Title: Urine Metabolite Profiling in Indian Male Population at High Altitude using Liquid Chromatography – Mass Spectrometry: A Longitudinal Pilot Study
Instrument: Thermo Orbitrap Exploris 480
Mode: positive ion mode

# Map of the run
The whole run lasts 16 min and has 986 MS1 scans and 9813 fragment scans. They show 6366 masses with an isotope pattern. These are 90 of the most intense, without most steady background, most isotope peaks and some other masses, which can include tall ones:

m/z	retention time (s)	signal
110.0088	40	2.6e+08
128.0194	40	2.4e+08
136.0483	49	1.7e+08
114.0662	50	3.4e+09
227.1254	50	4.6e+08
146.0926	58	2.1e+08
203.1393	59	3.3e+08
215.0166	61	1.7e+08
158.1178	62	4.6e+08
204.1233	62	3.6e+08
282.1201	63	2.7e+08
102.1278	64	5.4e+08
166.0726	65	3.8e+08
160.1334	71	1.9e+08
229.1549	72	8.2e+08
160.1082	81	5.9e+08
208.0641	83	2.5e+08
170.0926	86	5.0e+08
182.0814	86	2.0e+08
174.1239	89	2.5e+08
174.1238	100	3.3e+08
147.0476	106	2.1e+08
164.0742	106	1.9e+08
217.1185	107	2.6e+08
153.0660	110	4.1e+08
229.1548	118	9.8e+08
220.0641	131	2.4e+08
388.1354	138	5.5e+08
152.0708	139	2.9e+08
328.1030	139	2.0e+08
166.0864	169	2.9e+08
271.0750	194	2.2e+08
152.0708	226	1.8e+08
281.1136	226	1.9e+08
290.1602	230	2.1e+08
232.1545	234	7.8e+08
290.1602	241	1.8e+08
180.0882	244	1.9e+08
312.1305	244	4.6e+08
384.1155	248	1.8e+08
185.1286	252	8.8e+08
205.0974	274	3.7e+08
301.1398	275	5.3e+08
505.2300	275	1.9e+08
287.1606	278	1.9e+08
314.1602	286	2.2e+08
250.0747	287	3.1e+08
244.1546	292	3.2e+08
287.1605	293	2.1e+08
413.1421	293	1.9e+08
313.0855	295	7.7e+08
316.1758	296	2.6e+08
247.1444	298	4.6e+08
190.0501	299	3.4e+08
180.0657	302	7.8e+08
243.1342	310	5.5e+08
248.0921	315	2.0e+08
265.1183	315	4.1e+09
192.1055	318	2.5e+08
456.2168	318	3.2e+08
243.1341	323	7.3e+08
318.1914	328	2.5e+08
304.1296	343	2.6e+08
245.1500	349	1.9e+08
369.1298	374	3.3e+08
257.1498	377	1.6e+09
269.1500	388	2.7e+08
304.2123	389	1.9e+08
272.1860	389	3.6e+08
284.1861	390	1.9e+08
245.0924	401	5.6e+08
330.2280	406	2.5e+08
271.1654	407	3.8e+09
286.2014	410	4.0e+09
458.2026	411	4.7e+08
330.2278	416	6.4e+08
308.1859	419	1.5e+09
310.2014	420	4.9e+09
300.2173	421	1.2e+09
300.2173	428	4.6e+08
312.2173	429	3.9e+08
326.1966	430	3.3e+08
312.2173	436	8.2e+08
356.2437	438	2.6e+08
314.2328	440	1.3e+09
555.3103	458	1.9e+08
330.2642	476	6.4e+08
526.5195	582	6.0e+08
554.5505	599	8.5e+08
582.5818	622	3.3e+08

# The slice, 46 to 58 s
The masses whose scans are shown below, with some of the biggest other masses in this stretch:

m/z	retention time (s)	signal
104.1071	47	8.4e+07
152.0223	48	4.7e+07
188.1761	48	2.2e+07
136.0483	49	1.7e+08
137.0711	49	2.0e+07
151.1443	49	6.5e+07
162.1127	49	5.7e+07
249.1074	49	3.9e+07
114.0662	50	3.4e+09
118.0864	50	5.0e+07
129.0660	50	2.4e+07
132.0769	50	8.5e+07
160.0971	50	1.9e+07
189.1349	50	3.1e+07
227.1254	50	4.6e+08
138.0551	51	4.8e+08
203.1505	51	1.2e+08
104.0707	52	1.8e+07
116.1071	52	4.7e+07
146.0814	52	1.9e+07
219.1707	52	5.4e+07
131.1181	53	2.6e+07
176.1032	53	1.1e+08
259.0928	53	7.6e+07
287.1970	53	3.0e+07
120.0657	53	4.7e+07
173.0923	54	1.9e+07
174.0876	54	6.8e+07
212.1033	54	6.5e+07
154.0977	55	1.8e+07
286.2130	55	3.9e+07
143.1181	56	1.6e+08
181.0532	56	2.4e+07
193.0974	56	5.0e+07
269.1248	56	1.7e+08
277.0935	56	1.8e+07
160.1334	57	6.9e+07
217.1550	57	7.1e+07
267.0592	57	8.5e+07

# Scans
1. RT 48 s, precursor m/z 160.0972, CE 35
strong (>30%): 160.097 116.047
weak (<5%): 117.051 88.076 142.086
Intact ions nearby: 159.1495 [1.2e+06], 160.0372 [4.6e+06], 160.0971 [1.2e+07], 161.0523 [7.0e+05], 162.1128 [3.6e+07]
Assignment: Ion formula C7H14NO3+; adduct and structure open. Estimated probability 0.98.
Fragment ions:
m/z 88.076 C4H10NO+ (C3H4O2 lost)
m/z 160.097 precursor

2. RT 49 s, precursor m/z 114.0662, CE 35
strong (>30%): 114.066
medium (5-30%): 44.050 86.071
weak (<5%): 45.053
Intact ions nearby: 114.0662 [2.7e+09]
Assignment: Ion formula C4H8N3O+; adduct and structure open. Possibly formed in the source. Estimated probability 1.00.
Fragment ions:
m/z 44.050 C2H6N+ (C2H2N2O lost)
m/z 86.071 C3H8N3+ (CO lost)
m/z 114.066 precursor

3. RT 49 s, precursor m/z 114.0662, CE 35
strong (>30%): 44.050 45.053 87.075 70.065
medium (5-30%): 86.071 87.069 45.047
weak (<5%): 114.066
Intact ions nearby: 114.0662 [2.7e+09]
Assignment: Ion formula C4H8N3O+; adduct and structure open. Possibly formed in the source. Much of the strong signal is not assigned to this ion.

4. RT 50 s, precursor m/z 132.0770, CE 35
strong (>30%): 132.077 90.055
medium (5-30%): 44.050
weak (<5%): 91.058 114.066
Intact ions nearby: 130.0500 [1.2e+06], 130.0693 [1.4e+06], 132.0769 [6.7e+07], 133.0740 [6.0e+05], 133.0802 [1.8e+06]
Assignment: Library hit: Creatine; C4H9N3O2; [M+H]+; CN(CC(=O)O)C(=N)N.
Fragment ions:
m/z 44.050 C2H6N+ (C2H4N2O2 lost)
m/z 90.055 C3H8NO2+ (CH2N2 lost)
m/z 114.066 C4H8N3O+ (H2O lost)
m/z 132.077 precursor

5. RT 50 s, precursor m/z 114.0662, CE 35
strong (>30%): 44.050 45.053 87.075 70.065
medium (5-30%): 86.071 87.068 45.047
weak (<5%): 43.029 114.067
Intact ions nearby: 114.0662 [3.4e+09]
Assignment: Comes out with scan 4, and the two masses fit one molecule, C4H9N3O2, as [M+H]+ there and [M+H-H2O]+ here. That would make the ion C4H8N3O+.

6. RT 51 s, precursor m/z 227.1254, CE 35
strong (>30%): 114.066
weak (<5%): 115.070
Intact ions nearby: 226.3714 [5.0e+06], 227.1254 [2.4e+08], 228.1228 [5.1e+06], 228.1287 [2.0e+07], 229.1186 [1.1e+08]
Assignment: Appears at about the same time as scan 2, and the two masses fit one molecule, C4H7N3O, as [M+H]+ there and [2M+H]+ here. The ion is then C8H15N6O2+.
Fragment ions:
m/z 114.066 C4H8N3O+

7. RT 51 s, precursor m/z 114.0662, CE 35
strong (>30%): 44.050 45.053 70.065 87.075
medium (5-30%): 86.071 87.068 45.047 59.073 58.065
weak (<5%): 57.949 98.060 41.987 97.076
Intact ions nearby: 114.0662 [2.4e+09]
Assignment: Comes out with scan 4, and the two masses fit one molecule, C4H9N3O2, as [M+H]+ there and [M+H-H2O]+ here. So this ion is probably C4H8N3O+.

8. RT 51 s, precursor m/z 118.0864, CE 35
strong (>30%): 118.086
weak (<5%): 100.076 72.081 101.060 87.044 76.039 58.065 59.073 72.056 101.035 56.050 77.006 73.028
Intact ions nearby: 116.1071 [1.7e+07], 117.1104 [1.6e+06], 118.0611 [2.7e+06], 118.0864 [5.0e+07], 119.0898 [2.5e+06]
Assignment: Ion formula C5H12NO2+; adduct and structure open. Estimated probability 1.00.
Fragment ions:
m/z 56.050 C3H6N+ (C2H6O2 lost)
m/z 58.065 C3H8N+ (C2H4O2 lost)
m/z 72.081 C4H10N+ (CH2O2 lost)
m/z 73.028 C3H5O2+ (C2H7N lost)
m/z 76.039 C2H6NO2+ (C3H6 lost)
m/z 87.044 C4H7O2+ (CH5N lost)
m/z 100.076 C5H10NO+ (H2O lost)
m/z 101.060 C5H9O2+ (NH3 lost)
m/z 118.086 precursor

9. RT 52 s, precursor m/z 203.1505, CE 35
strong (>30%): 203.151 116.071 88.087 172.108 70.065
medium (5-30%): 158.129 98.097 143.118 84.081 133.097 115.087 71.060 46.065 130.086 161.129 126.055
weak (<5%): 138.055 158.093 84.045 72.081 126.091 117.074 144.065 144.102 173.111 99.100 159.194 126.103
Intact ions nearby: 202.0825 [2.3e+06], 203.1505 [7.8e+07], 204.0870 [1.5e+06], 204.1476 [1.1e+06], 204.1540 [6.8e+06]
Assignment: Symmetric dimethylarginine, CN=C(NC)NCCCC(N)C(=O)O; C8H18N4O2, [M+H]+. No standard was run. Estimated probability 0.90.
Fragment ions:
m/z 46.065 C2H8N+
m/z 70.065 C4H8N+
m/z 71.060 C3H7N2+
m/z 72.081 C4H10N+
m/z 84.045 C4H6NO+
m/z 84.081 C5H10N+
m/z 88.087 C3H10N3+
m/z 98.097 C6H12N+
m/z 115.087 C5H11N2O+ (C3H8N2O lost)
m/z 116.071 C5H10NO2+ (piece *CCCC(N)C(=O)O)
m/z 126.091 C7H12NO+ (CH7N3O lost)
m/z 130.086 C6H12NO2+ (C2H7N3 lost)
m/z 133.097 C5H13N2O2+ (piece *NCCCC(N)C(=O)O)
m/z 143.118 C7H15N2O+ (CH4N2O lost)
m/z 158.093 C6H12N3O2+ (C2H7N lost)
m/z 158.129 C7H16N3O+ (CH3NO lost)
m/z 161.129 C7H17N2O2+ (CH2N2 lost)
m/z 172.108 C7H14N3O2+ (CH5N lost)
m/z 203.151 precursor
Ranked candidates for C8H18N4O2 [M+H]+:
Symmetric dimethylarginine, CN=C(NC)NCCCC(N)C(=O)O, p=0.90
none of these, p=0.10

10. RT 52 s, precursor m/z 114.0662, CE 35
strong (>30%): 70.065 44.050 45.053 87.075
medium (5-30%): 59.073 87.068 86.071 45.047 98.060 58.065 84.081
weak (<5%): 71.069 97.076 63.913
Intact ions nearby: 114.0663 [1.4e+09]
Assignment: Appears at about the same time as scan 4, and the two masses fit one molecule, C4H9N3O2, as [M+H]+ there and [M+H-H2O]+ here. That would make the ion C4H8N3O+.

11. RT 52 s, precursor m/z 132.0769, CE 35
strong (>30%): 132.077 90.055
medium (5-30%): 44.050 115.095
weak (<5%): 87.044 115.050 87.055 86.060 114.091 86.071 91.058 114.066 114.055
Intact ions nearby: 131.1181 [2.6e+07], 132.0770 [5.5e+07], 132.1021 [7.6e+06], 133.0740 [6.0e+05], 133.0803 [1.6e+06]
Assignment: C4H9N3O2, seen as [M+H]+. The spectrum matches Creatine, C(C(=O)O)N(C)C(=N)N (MSI level 2).
Fragment ions:
m/z 44.050 C2H6N+ (C2H4N2O2 lost)
m/z 87.055 C3H7N2O+ (CH3NO lost)
m/z 90.055 C3H8NO2+ (CH2N2 lost)
m/z 114.066 C4H8N3O+ (H2O lost)
m/z 115.050 C4H7N2O2+ (NH3 lost)
m/z 132.077 precursor

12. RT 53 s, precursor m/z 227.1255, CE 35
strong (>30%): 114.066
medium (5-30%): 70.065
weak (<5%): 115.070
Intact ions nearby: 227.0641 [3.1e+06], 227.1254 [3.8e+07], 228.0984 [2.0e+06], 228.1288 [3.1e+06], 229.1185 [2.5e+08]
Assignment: Appears at about the same time as scan 2, and the two masses fit one molecule, C4H7N3O, as [M+H]+ there and [2M+H]+ here. The ion is then C8H15N6O2+.
Fragment ions:
m/z 70.065 C4H8N+
m/z 114.066 C4H8N3O+

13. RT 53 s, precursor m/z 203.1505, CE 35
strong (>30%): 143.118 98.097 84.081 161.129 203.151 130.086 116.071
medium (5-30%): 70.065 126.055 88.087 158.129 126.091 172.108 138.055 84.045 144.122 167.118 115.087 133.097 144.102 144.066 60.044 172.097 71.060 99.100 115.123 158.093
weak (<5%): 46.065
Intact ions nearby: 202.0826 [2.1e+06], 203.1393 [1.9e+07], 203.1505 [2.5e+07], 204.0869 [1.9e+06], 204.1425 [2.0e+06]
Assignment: C8H19N4O2+; most likely C8H18N4O2 as [M+H]+. No structure assigned. Estimated probability 0.91.
Fragment ions:
m/z 46.065 C2H8N+
m/z 60.044 C2H6NO+
m/z 70.065 C4H8N+
m/z 71.060 C3H7N2+
m/z 84.045 C4H6NO+
m/z 84.081 C5H10N+
m/z 88.087 C3H10N3+
m/z 98.097 C6H12N+
m/z 115.087 C5H11N2O+ (C3H8N2O lost)
m/z 115.123 C6H15N2+ (C2H4N2O2 lost)
m/z 116.071 C5H10NO2+ (C3H9N3 lost)
m/z 126.091 C7H12NO+ (CH7N3O lost)
m/z 130.086 C6H12NO2+ (C2H7N3 lost)
m/z 133.097 C5H13N2O2+ (C3H6N2 lost)
m/z 143.118 C7H15N2O+ (CH4N2O lost)
m/z 144.102 C7H14NO2+ (CH5N3 lost)
m/z 158.093 C6H12N3O2+ (C2H7N lost)
m/z 158.129 C7H16N3O+ (CH3NO lost)
m/z 161.129 C7H17N2O2+ (CH2N2 lost)
m/z 172.108 C7H14N3O2+ (CH5N lost)
m/z 203.151 precursor

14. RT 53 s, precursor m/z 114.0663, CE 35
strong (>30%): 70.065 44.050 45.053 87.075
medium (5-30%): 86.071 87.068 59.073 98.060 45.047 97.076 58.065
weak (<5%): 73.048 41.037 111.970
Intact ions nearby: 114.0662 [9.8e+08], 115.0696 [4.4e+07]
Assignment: Elutes with scan 4, and together they fit one molecule, C4H9N3O2, as [M+H]+ there and [M+H-H2O]+ here. That would make the ion C4H8N3O+.

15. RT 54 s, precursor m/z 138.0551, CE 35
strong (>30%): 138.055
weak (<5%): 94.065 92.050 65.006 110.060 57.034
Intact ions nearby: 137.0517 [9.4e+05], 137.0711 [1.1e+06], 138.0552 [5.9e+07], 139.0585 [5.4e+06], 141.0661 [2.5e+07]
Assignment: Ion formula C7H8NO2+; adduct and structure open. Estimated probability 1.00.
Fragment ions:
m/z 57.034 C3H5O+ (C4H3NO lost)
m/z 92.050 C6H6N+ (CH2O2 lost)
m/z 94.065 C6H8N+ (CO2 lost)
m/z 110.060 C6H8NO+ (CO lost)
m/z 138.055 precursor

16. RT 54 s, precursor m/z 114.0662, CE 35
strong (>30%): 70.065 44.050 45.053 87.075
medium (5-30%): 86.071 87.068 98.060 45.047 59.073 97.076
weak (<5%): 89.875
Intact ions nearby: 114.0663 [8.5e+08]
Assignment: Appears at about the same time as scan 4, and together they fit one molecule, C4H9N3O2, as [M+H]+ there and [M+H-H2O]+ here. So this ion is probably C4H8N3O+.

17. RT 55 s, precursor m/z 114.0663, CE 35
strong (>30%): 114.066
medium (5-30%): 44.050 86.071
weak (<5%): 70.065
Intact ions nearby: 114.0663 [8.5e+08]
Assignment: Appears at about the same time as scan 4, and the two masses fit one molecule, C4H9N3O2, as [M+H]+ there and [M+H-H2O]+ here. So this ion is probably C4H8N3O+.
Fragment ions:
m/z 44.050 C2H6N+ (C2H2N2O lost)
m/z 86.071 C3H8N3+ (CO lost)
m/z 114.066 precursor

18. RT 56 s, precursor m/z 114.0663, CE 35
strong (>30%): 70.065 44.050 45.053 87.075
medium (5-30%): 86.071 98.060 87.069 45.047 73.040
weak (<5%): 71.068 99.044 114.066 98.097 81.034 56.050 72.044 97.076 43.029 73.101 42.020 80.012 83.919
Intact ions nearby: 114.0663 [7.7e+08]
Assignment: Elutes with scan 4, and together they fit one molecule, C4H9N3O2, as [M+H]+ there and [M+H-H2O]+ here. The ion is then C4H8N3O+.

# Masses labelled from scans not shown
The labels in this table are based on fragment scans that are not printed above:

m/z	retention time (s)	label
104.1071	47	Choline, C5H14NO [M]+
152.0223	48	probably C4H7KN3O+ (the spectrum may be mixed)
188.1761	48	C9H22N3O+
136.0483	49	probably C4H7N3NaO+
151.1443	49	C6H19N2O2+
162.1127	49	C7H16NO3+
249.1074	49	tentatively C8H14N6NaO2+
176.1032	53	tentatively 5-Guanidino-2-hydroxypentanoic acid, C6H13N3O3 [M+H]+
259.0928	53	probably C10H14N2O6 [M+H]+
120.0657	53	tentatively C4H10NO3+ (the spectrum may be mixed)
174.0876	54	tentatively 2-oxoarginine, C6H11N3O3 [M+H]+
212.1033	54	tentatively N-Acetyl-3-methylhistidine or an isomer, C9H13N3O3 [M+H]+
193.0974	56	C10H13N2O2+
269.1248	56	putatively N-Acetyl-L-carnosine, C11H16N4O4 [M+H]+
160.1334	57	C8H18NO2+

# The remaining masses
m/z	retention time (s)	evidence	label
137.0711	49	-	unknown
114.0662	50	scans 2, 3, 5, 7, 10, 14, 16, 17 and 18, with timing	probably [M+H-H2O]+ of the molecule that gives 132.0769 (putatively Creatine)
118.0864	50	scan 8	C5H12NO2+
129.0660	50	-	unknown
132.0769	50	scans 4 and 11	putatively Creatine, C4H9N3O2 [M+H]+
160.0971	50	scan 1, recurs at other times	C7H14NO3+ (perhaps background, or a peak's tail)
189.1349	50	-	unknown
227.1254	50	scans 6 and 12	C8H15N6O2+
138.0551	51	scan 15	C7H8NO2+
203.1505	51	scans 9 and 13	Symmetric dimethylarginine, C8H18N4O2 [M+H]+
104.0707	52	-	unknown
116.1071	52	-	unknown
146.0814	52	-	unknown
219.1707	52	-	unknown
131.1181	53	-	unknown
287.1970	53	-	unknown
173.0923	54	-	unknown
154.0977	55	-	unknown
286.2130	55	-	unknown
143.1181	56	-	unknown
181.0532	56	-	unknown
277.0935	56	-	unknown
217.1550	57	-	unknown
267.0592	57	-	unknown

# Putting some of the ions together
- At 50 s, 2 masses probably come from one molecule, putatively Creatine (C4H9N3O2): 132.0769 [M+H]+ and 114.0662 [M+H-H2O]+.